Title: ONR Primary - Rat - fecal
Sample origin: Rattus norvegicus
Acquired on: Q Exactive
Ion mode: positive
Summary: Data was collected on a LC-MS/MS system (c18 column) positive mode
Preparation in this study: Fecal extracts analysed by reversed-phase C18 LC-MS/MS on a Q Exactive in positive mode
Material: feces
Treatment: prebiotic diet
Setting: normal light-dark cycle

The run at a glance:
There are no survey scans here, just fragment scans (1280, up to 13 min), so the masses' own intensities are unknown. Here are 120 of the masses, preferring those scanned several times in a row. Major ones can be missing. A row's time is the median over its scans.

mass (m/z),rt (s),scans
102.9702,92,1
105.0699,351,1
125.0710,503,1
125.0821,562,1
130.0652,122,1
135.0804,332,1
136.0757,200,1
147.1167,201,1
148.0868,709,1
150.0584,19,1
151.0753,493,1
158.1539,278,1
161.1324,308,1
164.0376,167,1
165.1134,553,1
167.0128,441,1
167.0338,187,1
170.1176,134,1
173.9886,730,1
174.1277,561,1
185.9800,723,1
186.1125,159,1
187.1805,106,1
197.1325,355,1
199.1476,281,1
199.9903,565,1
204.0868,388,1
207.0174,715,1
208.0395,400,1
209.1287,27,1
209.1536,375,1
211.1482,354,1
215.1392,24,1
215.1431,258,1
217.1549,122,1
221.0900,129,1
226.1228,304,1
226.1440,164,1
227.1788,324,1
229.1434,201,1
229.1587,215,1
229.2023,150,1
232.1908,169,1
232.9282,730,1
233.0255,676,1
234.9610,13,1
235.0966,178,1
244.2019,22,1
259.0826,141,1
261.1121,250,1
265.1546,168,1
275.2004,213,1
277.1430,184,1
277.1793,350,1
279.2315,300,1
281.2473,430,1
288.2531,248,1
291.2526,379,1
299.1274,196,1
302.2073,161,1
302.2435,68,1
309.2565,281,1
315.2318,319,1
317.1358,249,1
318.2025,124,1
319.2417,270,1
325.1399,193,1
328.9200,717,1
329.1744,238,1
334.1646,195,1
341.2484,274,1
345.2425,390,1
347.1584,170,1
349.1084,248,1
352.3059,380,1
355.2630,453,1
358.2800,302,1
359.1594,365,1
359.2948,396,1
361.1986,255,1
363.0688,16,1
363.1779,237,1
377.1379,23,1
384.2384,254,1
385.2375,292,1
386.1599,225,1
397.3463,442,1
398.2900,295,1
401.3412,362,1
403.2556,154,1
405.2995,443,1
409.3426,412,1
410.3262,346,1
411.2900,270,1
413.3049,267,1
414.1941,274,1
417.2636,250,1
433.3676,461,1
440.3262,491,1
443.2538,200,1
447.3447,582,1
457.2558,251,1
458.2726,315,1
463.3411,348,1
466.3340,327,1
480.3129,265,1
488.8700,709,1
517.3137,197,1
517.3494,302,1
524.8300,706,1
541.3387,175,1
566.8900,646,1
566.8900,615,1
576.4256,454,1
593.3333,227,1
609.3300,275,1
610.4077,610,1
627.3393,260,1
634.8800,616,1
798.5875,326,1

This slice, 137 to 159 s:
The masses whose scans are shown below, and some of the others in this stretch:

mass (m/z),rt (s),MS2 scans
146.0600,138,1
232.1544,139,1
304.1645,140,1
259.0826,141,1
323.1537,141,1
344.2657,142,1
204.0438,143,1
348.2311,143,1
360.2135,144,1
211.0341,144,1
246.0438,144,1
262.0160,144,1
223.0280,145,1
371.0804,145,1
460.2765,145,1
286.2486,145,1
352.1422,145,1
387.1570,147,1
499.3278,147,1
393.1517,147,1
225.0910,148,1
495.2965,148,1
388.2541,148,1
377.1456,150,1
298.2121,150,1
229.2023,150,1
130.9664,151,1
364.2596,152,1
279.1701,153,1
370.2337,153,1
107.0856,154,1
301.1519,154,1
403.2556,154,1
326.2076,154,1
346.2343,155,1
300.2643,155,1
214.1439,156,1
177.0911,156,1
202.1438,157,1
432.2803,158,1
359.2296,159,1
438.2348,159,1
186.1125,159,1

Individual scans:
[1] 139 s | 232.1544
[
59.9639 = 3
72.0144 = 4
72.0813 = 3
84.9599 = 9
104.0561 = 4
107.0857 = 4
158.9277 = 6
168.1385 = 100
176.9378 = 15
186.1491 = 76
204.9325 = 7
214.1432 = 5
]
Composition C11H22NO4+; not identified further. Likely class: Carboxylic acids and derivatives.
Peaks:
- 107.0857 C8H11+
- 168.1385 C10H18NO+ (loss of CH2O2 + H2O)
- 186.1491 C10H20NO2+ (loss of CH2O2)
- 214.1432 C11H20NO3+ (loss of H2O)

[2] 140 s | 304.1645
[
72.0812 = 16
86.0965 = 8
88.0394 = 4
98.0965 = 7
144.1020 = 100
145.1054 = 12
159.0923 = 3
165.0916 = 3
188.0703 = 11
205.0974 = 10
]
Tentatively Val-trp, CC(C)C(N)C(=O)NC(Cc1c[nH]c2ccccc12)C(=O)O or a related isomer (C16H21N3O3, [M+H]+).
Peaks:
- 72.0812 C4H10N+
- 86.0965 C5H12N+
- 98.0965 C6H12N+
- 144.1020 C7H14NO2+ (loss of C9H8N2O)
- 188.0703 C11H10NO2+ (loss of C5H12N2O)
- 205.0974 C11H13N2O2+ (loss of C5H9NO)

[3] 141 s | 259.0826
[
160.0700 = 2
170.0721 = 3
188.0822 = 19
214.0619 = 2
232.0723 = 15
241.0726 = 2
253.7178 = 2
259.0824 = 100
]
Ion C12H11N4O3+, likely [M+H]+ of C12H10N4O3; structure open. Likely class: Pteridines and derivatives.
Possible structures for C12H10N4O3 [M+H]+ (probability):
- 8-methoxy-7-methyl-1H-benzo[g]pteridine-2,4-dione, COc1cc2nc3[nH]c(=O)[nH]c(=O)c3nc2cc1C (0.09)
- 11-hydroxylumichrome, Cc1cc2nc3[nH]c(=O)[nH]c(=O)c3nc2cc1CO (0.07)
- not listed (0.84)
Peaks:
- 170.0721 C10H8N3+ (loss of C2H3NO3)
- 188.0822 C10H10N3O+ (loss of C2HNO2)
- 214.0619 C11H8N3O2+ (loss of CH3NO)
- 232.0723 C11H10N3O3+ (loss of HCN)
- 241.0726 C12H9N4O2+ (loss of H2O)
- 259.0824 C12H11N4O3+ precursor

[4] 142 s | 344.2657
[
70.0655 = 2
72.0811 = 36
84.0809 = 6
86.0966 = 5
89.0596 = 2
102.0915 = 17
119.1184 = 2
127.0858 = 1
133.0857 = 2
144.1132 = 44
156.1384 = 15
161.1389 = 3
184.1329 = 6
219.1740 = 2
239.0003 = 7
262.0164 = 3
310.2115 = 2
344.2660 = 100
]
Small ions: 156.1384 C9H18NO+, 144.1132 C6H14N3O+, 102.0915 C5H12NO+, 89.0596 C4H9O2+, 86.0966 C5H12N+, 84.0809 C5H10N+, 72.0811 C4H10N+, 70.0655 C4H8N+. Formula candidates: C16H34N5O3+ 0.21.

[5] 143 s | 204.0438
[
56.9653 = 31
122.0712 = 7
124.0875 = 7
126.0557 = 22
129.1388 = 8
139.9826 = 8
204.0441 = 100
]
Best ion formula, uncertain: C6H10N3O3S+. A better scan would help confirm this.

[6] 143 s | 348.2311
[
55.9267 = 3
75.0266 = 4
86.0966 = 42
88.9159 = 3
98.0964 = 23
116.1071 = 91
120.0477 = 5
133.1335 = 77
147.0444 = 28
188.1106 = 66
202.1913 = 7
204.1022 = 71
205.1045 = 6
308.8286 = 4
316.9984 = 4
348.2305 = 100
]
Small ions: 133.1335 C6H17N2O+, 116.1071 C6H14NO+, 98.0964 C6H12N+, 86.0966 C5H12N+. Often a marker: 86.0966 (leucine or isoleucine immonium); isomers are possible.

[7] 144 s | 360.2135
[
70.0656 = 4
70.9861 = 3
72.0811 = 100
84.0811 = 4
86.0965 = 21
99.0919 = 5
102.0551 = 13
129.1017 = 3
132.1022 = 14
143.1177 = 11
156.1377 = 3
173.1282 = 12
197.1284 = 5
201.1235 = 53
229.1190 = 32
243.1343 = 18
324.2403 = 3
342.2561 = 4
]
Ion C16H30N3O6+, likely [M+H]+ of C16H29N3O6; structure open.
Peaks:
- 70.0656 C4H8N+
- 72.0811 C4H10N+
- 86.0965 C5H12N+
- 99.0919 C5H11N2+
- 102.0551 C4H8NO2+
- 132.1022 C6H14NO2+
- 143.1177 C7H15N2O+
- 173.1282 C8H17N2O2+ (loss of C8H13NO4)
- 197.1284 C10H17N2O2+ (loss of C6H13NO4)
- 201.1235 C9H17N2O3+ (loss of C7H13NO3)
- 229.1190 C10H17N2O4+ (loss of C6H13NO2)
- 243.1343 C11H19N2O4+ (loss of C5H11NO2)

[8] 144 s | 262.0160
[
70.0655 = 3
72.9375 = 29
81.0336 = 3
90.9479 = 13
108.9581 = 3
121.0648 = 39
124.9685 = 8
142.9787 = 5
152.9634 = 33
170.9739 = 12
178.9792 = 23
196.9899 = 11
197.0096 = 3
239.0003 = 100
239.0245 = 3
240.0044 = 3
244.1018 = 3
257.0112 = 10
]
Probably not a sample metabolite as such: iron adduct ion, FeC11H12NO3+.

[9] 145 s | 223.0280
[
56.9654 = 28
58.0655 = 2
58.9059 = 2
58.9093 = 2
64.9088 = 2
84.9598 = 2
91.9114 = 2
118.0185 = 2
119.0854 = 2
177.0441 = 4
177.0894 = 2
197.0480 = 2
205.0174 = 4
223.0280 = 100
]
Probably not a sample metabolite as such: calcium adduct ion, CaC9H11O4+.

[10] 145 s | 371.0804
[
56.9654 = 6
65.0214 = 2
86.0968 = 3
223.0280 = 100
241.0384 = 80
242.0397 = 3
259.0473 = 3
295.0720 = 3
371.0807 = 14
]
Likely metal adduct ion.

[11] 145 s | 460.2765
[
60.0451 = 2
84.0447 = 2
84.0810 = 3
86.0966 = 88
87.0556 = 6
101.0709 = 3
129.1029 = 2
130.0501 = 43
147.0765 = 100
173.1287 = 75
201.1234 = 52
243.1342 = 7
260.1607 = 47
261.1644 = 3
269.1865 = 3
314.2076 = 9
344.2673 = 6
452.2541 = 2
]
Ion C20H38N5O7+, likely [M+H]+ of C20H37N5O7; structure open.
Peaks:
- 86.0966 C5H12N+
- 87.0556 C3H7N2O+
- 130.0501 C5H8NO3+
- 147.0765 C5H11N2O3+
- 173.1287 C8H17N2O2+
- 201.1234 C9H17N2O3+
- 243.1342 C11H19N2O4+
- 260.1607 C11H22N3O4+
- 314.2076 C15H28N3O4+ (loss of C5H10N2O3)

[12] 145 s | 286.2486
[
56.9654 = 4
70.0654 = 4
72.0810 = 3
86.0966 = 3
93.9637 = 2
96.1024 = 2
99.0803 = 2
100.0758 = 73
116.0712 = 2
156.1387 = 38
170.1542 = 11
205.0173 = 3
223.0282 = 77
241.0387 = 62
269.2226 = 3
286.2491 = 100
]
Composition C15H32N3O2+; not identified further. A better scan would help confirm this.

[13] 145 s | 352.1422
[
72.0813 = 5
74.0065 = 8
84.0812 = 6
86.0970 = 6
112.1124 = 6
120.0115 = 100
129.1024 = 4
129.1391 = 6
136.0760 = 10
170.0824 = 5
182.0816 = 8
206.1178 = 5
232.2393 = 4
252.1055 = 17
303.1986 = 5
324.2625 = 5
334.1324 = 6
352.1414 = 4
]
Formula candidates: C14H26NO7S+ 0.52. If right, neutral C14H25NO7S, [M+H]+. Assuming C14H26NO7S+: fragments: 334.1324 C14H24NO6S+, 252.1055 C13H18NO2S+, 206.1178 C12H16NO2+, 182.0816 C9H12NO3+, 136.0760 C8H10NO+, 120.0115 C3H6NO2S+, 112.1124 C7H14N+, 86.0970 C5H12N+, 84.0812 C5H10N+, 74.0065 C2H4NS+, 72.0813 C4H10N+.

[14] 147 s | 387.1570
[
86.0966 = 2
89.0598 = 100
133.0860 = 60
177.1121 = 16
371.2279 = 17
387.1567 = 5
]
Small ions: 133.0860 C6H13O3+, 89.0598 C4H9O2+. Often a marker: 133.0860 (polyethylene glycol unit), 89.0598 (polyethylene glycol unit); isomers are possible.

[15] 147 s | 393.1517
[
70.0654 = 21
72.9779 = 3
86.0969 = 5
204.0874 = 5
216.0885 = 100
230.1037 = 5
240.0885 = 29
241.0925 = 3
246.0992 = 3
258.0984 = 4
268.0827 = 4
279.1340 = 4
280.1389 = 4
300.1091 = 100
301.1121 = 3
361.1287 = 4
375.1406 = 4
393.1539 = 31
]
[M+H]+ of C16H20N6O6; best candidate, uncertain: COC(=O)NC(C(=O)OC)C(O)Cc1c(C)nc2n(C)c3nc[nH]c3c(=O)n12. Likely class: Carboxylic acids and derivatives.
Possible structures for C16H20N6O6 [M+H]+ (probability):
- COC(=O)NC(C(=O)OC)C(O)Cc1c(C)nc2n(C)c3nc[nH]c3c(=O)n12 (0.65)
- COC(=O)NC(CC(O)c1c(C)nc2n(C)c3nc[nH]c3c(=O)n12)C(=O)OC (in silico) (0.03)
- not listed (0.32)
Peaks:
- 70.0654 C4H8N+
- 86.0969 C5H12N+
- 216.0885 C10H10N5O+ (loss of C6H11NO5)
- 240.0885 C12H10N5O+ (loss of C4H11NO5)
- 300.1091 C14H14N5O3+ (loss of C2H7NO3)
- 393.1539 C16H21N6O6+ precursor

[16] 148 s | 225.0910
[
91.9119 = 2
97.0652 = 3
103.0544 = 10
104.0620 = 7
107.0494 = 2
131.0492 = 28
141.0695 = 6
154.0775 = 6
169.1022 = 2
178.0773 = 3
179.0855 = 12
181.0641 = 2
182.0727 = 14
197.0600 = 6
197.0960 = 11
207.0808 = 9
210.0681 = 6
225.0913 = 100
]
Composition C15H13O2+; not identified further.
Peaks:
- 103.0544 C8H7+ (loss of C7H6O2)
- 104.0620 C8H8+•
- 107.0494 C7H7O+ (loss of C8H6O)
- 131.0492 C9H7O+ (loss of C6H6O)
- 141.0695 C11H9+ (loss of C4H4O2)
- 154.0775 C12H10+•
- 169.1022 C13H13+ (loss of C2O2)
- 178.0773 C14H10+•
- 179.0855 C14H11+ (loss of CH2O2)
- 181.0641 C13H9O+ (loss of C2H4O)
- 182.0727 C13H10O+•
- 197.0600 C13H9O2+ (loss of C2H4)
- 197.0960 C14H13O+ (loss of CO)
- 207.0808 C15H11O+ (loss of H2O)
- 210.0681 C14H10O2+•
- 225.0913 C15H13O2+ precursor

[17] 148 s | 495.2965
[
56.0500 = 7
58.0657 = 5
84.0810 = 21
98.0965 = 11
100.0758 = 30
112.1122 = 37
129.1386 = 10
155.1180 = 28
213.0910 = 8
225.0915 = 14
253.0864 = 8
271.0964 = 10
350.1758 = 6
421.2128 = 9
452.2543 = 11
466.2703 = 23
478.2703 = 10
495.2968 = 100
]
Ion C28H39N4O4+, likely [M+H]+ of C28H38N4O4; structure open. Likely class: Macrolactams.
Possible structures for C28H38N4O4 [M+H]+ (probability):
- O=C1CC2NCCCNCCCCN(CCCN1)C(=O)CCc1ccc(O)c(c1)Oc1ccc2cc1 (in silico) (0.18)
- not listed (0.82)
Peaks:
- 56.0500 C3H6N+
- 58.0657 C3H8N+
- 84.0810 C5H10N+
- 98.0965 C6H12N+
- 100.0758 C5H10NO+
- 112.1122 C7H14N+
- 129.1386 C7H17N2+
- 155.1180 C8H15N2O+
- 213.0910 C14H13O2+
- 225.0915 C15H13O2+
- 253.0864 C16H13O3+
- 271.0964 C16H15O4+
- 350.1758 C22H24NO3+ (loss of C6H15N3O)
- 421.2128 C25H29N2O4+ (loss of C3H10N2)
- 452.2543 C26H34N3O4+ (loss of C2H5N)
- 466.2703 C27H36N3O4+ (loss of CH3N)
- 478.2703 C28H36N3O4+ (loss of NH3)
- 495.2968 C28H39N4O4+ precursor

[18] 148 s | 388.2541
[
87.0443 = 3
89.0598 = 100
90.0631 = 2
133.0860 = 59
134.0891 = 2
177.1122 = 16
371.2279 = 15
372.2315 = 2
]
Octaethylene glycol, OCCOCCOCCOCCOCCOCCOCCOCCO; C16H34O9, [M+NH4]+. No standard was run. Likely class: Organooxygen compounds.
Possible structures for C16H34O9 [M+NH4]+ (probability):
- Octaethylene glycol, OCCOCCOCCOCCOCCOCCOCCOCCO (0.90)
- not listed (0.10)
Peaks:
- 89.0598 C4H9O2+ (piece *CCOCCO)
- 133.0860 C6H13O3+ (piece *CCOCCOCCO)
- 177.1122 C8H17O4+ (piece *CCOCCOCCOCCO)
- 371.2279 C16H35O9+ (loss of NH3)

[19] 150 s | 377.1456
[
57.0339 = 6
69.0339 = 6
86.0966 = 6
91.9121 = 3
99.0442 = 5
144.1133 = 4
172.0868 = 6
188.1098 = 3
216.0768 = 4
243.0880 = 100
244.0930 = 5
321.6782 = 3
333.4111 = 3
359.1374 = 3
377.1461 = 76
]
[M+H]+ of C17H20N4O6. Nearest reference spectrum Riboflavin, Cc1cc2nc3c(O)nc(=O)nc-3n(CC(O)C(O)C(O)CO)c2cc1C; the fit is partial, so an isomer is as likely. Class: Organoheterocyclic compounds / Pteridines and derivatives.
Peaks:
- 57.0339 C3H5O+
- 69.0339 C4H5O+
- 99.0442 C5H7O2+
- 172.0868 C10H10N3+
- 216.0768 C11H10N3O2+ (loss of C6H11NO4)
- 243.0880 C12H11N4O2+ (loss of C5H10O4)
- 377.1461 C17H21N4O6+ precursor

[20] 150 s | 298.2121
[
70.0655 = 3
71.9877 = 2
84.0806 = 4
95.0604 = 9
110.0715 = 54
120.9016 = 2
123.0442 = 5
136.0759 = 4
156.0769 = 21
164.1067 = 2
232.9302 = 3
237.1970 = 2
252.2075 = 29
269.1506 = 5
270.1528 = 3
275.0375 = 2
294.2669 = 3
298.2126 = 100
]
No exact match. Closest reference: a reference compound, CCCCCCCCC(=O)NC(Cc1c[nH]cn1)C(=O)O ([M+H]+ 296.1969), shifted by +2.0157 (+H2). So [M+H]+ of C15H27N3O3. The formula is firmer than the structure.
Peaks:
- 70.0655 C4H8N+
- 84.0806 C5H10N+
- 95.0604 C5H7N2+
- 110.0715 C5H8N3+ (loss of C10H20O3)
- 136.0759 C8H10NO+ (loss of C7H18N2O2)
- 156.0769 C6H10N3O2+ (loss of C9H18O)
- 237.1970 C14H25N2O+ (loss of CH3NO2)
- 252.2075 C14H26N3O+ (loss of CH2O2)
- 298.2126 C15H28N3O3+ precursor

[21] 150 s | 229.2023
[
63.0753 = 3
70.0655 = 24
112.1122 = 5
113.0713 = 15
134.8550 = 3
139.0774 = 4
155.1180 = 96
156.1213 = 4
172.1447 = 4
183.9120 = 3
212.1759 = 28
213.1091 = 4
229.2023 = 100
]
Ion C11H25N4O+, likely [M+H]+ of C11H24N4O; structure open.
Possible structures for C11H24N4O [M+H]+ (probability):
- NCCCNCCCCN1CCCNC1=O (in silico) (0.15)
- N-(3-aminopropyl)-N'-(3-isocyanatopropyl)butane-1,4-diamine, NCCCNCCCCNCCCN=C=O (0.03)
- not listed (0.82)
Peaks:
- 70.0655 C4H8N+ (loss of C7H17N3O)
- 112.1122 C7H14N+ (loss of C4H11N3O)
- 113.0713 C5H9N2O+ (loss of C6H16N2)
- 155.1180 C8H15N2O+ (loss of C3H10N2)
- 212.1759 C11H22N3O+ (loss of NH3)
- 229.2023 C11H25N4O+ precursor

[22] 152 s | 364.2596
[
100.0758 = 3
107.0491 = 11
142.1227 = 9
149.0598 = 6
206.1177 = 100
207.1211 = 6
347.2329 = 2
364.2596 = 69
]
Ion C20H34N3O3+, likely [M+H]+ of C20H33N3O3; structure open.
Possible structures for C20H33N3O3 [M+H]+ (probability):
- CCCC(=O)NCCCCNCCCNC(=O)CCc1ccc(O)cc1 (in silico) (0.17)
- not listed (0.83)
Peaks:
- 107.0491 C7H7O+
- 142.1227 C8H16NO+
- 149.0598 C9H9O2+
- 206.1177 C12H16NO2+ (loss of C8H18N2O)
- 364.2596 C20H34N3O3+ precursor

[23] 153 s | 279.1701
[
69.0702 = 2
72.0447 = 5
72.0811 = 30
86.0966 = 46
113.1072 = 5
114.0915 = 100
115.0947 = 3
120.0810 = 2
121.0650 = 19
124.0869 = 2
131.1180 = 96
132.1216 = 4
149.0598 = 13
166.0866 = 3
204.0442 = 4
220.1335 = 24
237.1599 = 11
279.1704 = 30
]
Ion C15H23N2O3+, likely [M+H]+ of C15H22N2O3; structure open. Likely class: Phenols.
Possible structures for C15H22N2O3 [M+H]+ (probability):
- CC(=O)NCCCCNC(=O)CCc1ccccc1O (in silico) (0.13)
- CC(=O)NCCCCNC(=O)CCc1ccc(O)cc1 (in silico) (0.03)
- not listed (0.84)
Peaks:
- 72.0447 C3H6NO+
- 72.0811 C4H10N+
- 86.0966 C5H12N+ (loss of C10H11NO3)
- 113.1072 C6H13N2+ (loss of C9H10O3)
- 114.0915 C6H12NO+ (loss of C9H11NO2)
- 121.0650 C8H9O+ (loss of C7H14N2O2)
- 131.1180 C6H15N2O+ (loss of C9H8O2)
- 149.0598 C9H9O2+ (loss of C6H14N2O)
- 220.1335 C13H18NO2+ (loss of C2H5NO)
- 237.1599 C13H21N2O2+ (loss of C2H2O)
- 279.1704 C15H23N2O3+ precursor

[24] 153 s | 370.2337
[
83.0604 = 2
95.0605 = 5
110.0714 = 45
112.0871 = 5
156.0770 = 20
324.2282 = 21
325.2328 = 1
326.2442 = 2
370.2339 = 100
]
Best ion formula, uncertain: C18H32N3O5+. Likely class: Carboxylic acids and derivatives.
Peaks:
- 95.0605 C5H7N2+
- 110.0714 C5H8N3+
- 112.0871 C5H10N3+
- 156.0770 C6H10N3O2+
- 324.2282 C17H30N3O3+ (loss of CH2O2)
- 370.2339 C18H32N3O5+ precursor

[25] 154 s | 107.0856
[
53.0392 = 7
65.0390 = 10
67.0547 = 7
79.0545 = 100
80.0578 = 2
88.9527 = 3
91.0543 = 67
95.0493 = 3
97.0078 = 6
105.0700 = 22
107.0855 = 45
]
Composition C8H11+; not identified further.
Peaks:
- 53.0392 C4H5+ (loss of C4H6)
- 65.0390 C5H5+ (loss of C3H6)
- 67.0547 C5H7+ (loss of C3H4)
- 79.0545 C6H7+ (loss of C2H4)
- 91.0543 C7H7+ (loss of CH4)
- 107.0855 C8H11+ precursor

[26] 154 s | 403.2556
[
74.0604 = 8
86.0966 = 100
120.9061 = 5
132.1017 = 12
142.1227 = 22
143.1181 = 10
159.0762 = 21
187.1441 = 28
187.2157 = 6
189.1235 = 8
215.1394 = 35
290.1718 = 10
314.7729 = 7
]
Ion C18H35N4O6+, likely [M+H]+ of C18H34N4O6; structure open. Likely class: Polypeptides.
Peaks:
- 74.0604 C3H8NO+
- 86.0966 C5H12N+
- 132.1017 C6H14NO2+
- 142.1227 C8H16NO+
- 143.1181 C7H15N2O+
- 159.0762 C6H11N2O3+
- 187.1441 C9H19N2O2+
- 189.1235 C8H17N2O3+
- 215.1394 C10H19N2O3+ (loss of C8H16N2O3)
- 290.1718 C12H24N3O5+ (loss of C6H11NO)

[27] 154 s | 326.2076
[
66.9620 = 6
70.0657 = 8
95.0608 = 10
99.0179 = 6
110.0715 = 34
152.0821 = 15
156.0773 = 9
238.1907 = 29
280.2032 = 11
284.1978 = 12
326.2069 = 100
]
Ion C16H28N3O4+, likely [M+H]+ of C16H27N3O4; structure open.
Peaks:
- 70.0657 C4H8N+
- 95.0608 C5H7N2+
- 110.0715 C5H8N3+
- 152.0821 C7H10N3O+ (loss of C9H18O3)
- 156.0773 C6H10N3O2+ (loss of C10H18O2)
- 238.1907 C13H24N3O+ (loss of C3H4O3)
- 280.2032 C15H26N3O2+ (loss of CH2O2)
- 284.1978 C14H26N3O3+ (loss of C2H2O)
- 326.2069 C16H28N3O4+ precursor

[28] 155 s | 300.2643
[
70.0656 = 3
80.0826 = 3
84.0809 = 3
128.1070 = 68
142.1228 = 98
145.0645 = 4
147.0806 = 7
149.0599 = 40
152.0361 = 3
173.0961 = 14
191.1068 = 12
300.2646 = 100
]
Best ion formula, uncertain: C16H34N3O2+. A better scan would help confirm this.
Peaks:
- 128.1070 C7H14NO+ (loss of C9H20N2O)
- 142.1228 C8H16NO+ (loss of C8H18N2O)
- 145.0645 C10H9O+
- 147.0806 C10H11O+
- 149.0599 C9H9O2+
- 300.2646 C16H34N3O2+ precursor

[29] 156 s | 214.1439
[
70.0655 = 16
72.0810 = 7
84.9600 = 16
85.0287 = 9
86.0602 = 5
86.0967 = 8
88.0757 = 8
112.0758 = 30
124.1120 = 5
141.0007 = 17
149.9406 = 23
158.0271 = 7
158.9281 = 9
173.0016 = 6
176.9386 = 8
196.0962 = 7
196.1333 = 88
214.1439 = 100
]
Composition C11H20NO3+; not identified further.
Peaks:
- 70.0655 C4H8N+ (loss of C7H12O3)
- 72.0810 C4H10N+ (loss of C7H10O3)
- 85.0287 C4H5O2+ (loss of C7H15NO)
- 86.0602 C4H8NO+ (loss of C7H12O2)
- 86.0967 C5H12N+ (loss of C6H8O3)
- 88.0757 C4H10NO+ (loss of C7H10O2)
- 112.0758 C6H10NO+ (loss of C5H10O2)
- 124.1120 C8H14N+ (loss of C3H6O3)
- 196.1333 C11H18NO2+ (loss of H2O)
- 214.1439 C11H20NO3+ precursor

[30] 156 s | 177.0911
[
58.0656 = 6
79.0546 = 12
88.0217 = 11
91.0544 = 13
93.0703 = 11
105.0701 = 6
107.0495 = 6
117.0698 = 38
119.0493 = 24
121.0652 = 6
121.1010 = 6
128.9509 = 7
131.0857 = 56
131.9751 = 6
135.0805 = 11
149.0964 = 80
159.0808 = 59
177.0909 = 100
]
Ion C11H13O2+, likely [M+H]+ of C11H12O2; structure open.
Possible structures for C11H12O2 [M+H]+ (probability):
- tetracyclo[6.3.0.02,6.05,9]undecane-3,11-dione, O=C1CC2C3CC(=O)C4C3CC2C14 (0.06)
- 2,3a,5,6,7,7a-hexahydro-1H-cyclopenta[a]pentalene-3,4-dione, O=C1CCC2=C1C1C(=O)CCC1C2 (0.04)
- not listed (0.90)
Peaks:
- 79.0546 C6H7+ (loss of C5H6O2)
- 91.0544 C7H7+ (loss of C4H6O2)
- 93.0703 C7H9+ (loss of C4H4O2)
- 105.0701 C8H9+ (loss of C3H4O2)
- 107.0495 C7H7O+ (loss of C4H6O)
- 117.0698 C9H9+ (loss of C2H4O2)
- 119.0493 C8H7O+ (loss of C3H6O)
- 121.0652 C8H9O+ (loss of C3H4O)
- 121.1010 C9H13+ (loss of C2O2)
- 131.0857 C10H11+ (loss of CH2O2)
- 135.0805 C9H11O+ (loss of C2H2O)
- 149.0964 C10H13O+ (loss of CO)
- 159.0808 C11H11O+ (loss of H2O)
- 177.0909 C11H13O2+ precursor

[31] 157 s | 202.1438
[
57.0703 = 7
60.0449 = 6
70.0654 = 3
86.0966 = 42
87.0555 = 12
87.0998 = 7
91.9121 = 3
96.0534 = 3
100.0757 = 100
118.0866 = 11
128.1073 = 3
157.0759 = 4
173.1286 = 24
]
Ion C10H20NO3+, likely [M+H]+ of C10H19NO3; structure open.
Possible structures for C10H19NO3 [M+H]+ (probability):
- 5-(pentanoylamino)pentanoic acid, CCCCC(=O)NCCCCC(=O)O (in silico) (0.18)
- not listed (0.82)
Peaks:
- 57.0703 C4H9+ (loss of C6H11NO3)
- 60.0449 C2H6NO+ (loss of C8H14O2)
- 86.0966 C5H12N+ (loss of C5H8O3)
- 100.0757 C5H10NO+ (loss of C5H10O2)
- 118.0866 C5H12NO2+ (loss of C5H8O)

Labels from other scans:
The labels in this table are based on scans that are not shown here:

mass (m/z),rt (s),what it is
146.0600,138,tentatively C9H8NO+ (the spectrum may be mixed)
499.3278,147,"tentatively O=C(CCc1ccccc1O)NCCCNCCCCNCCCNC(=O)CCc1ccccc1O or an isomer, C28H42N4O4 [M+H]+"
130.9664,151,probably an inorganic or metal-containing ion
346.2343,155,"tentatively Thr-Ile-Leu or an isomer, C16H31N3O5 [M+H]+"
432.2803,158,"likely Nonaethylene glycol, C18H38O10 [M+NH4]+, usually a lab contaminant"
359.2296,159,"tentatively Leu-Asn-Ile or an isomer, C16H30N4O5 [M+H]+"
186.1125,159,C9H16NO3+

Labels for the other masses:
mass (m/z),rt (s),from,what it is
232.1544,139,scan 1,C11H22NO4+
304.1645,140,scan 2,"tentatively Val-trp or an isomer, C16H21N3O3 [M+H]+"
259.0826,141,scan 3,probably C12H10N4O3 [M+H]+
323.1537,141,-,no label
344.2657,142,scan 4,no label
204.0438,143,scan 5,tentatively C6H10N3O3S+
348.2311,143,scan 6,no label
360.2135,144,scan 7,probably C16H29N3O6 [M+H]+
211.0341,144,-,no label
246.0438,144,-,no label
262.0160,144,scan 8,probably an iron adduct ion
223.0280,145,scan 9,probably a calcium adduct ion
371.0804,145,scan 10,probably a metal adduct ion
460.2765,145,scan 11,probably C20H37N5O7 [M+H]+
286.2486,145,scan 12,probably C15H32N3O2+
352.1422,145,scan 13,no label
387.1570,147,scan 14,no label
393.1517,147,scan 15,"tentatively COC(=O)NC(C(=O)OC)C(O)Cc1c(C)nc2n(C)c3nc[nH]c3c(=O)n12, C16H20N6O6 [M+H]+"
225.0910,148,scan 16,C15H13O2+
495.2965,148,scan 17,probably C28H38N4O4 [M+H]+
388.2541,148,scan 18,"Octaethylene glycol, C16H34O9 [M+NH4]+, usually a lab contaminant"
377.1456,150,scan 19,"tentatively Riboflavin or an isomer, C17H20N4O6 [M+H]+"
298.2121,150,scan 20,probably C15H27N3O3 [M+H]+
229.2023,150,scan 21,probably C11H24N4O [M+H]+
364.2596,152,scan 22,probably C20H33N3O3 [M+H]+
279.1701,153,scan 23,probably C15H22N2O3 [M+H]+
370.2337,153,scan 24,tentatively C18H32N3O5+
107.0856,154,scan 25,C8H11+
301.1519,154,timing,probably [M+Na]+ of the molecule that gives 279.1701 (C15H22N2O3)
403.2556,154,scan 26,probably C18H34N4O6 [M+H]+
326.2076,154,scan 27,probably C16H27N3O4 [M+H]+
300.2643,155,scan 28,tentatively C16H34N3O2+
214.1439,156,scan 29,C11H20NO3+
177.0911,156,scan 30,probably C11H12O2 [M+H]+
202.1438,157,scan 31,probably C10H19NO3 [M+H]+
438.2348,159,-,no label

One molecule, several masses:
- At 153 s, 2 masses probably come from one molecule, C15H22N2O3: 279.1701 [M+H]+ and 301.1519 [M+Na]+.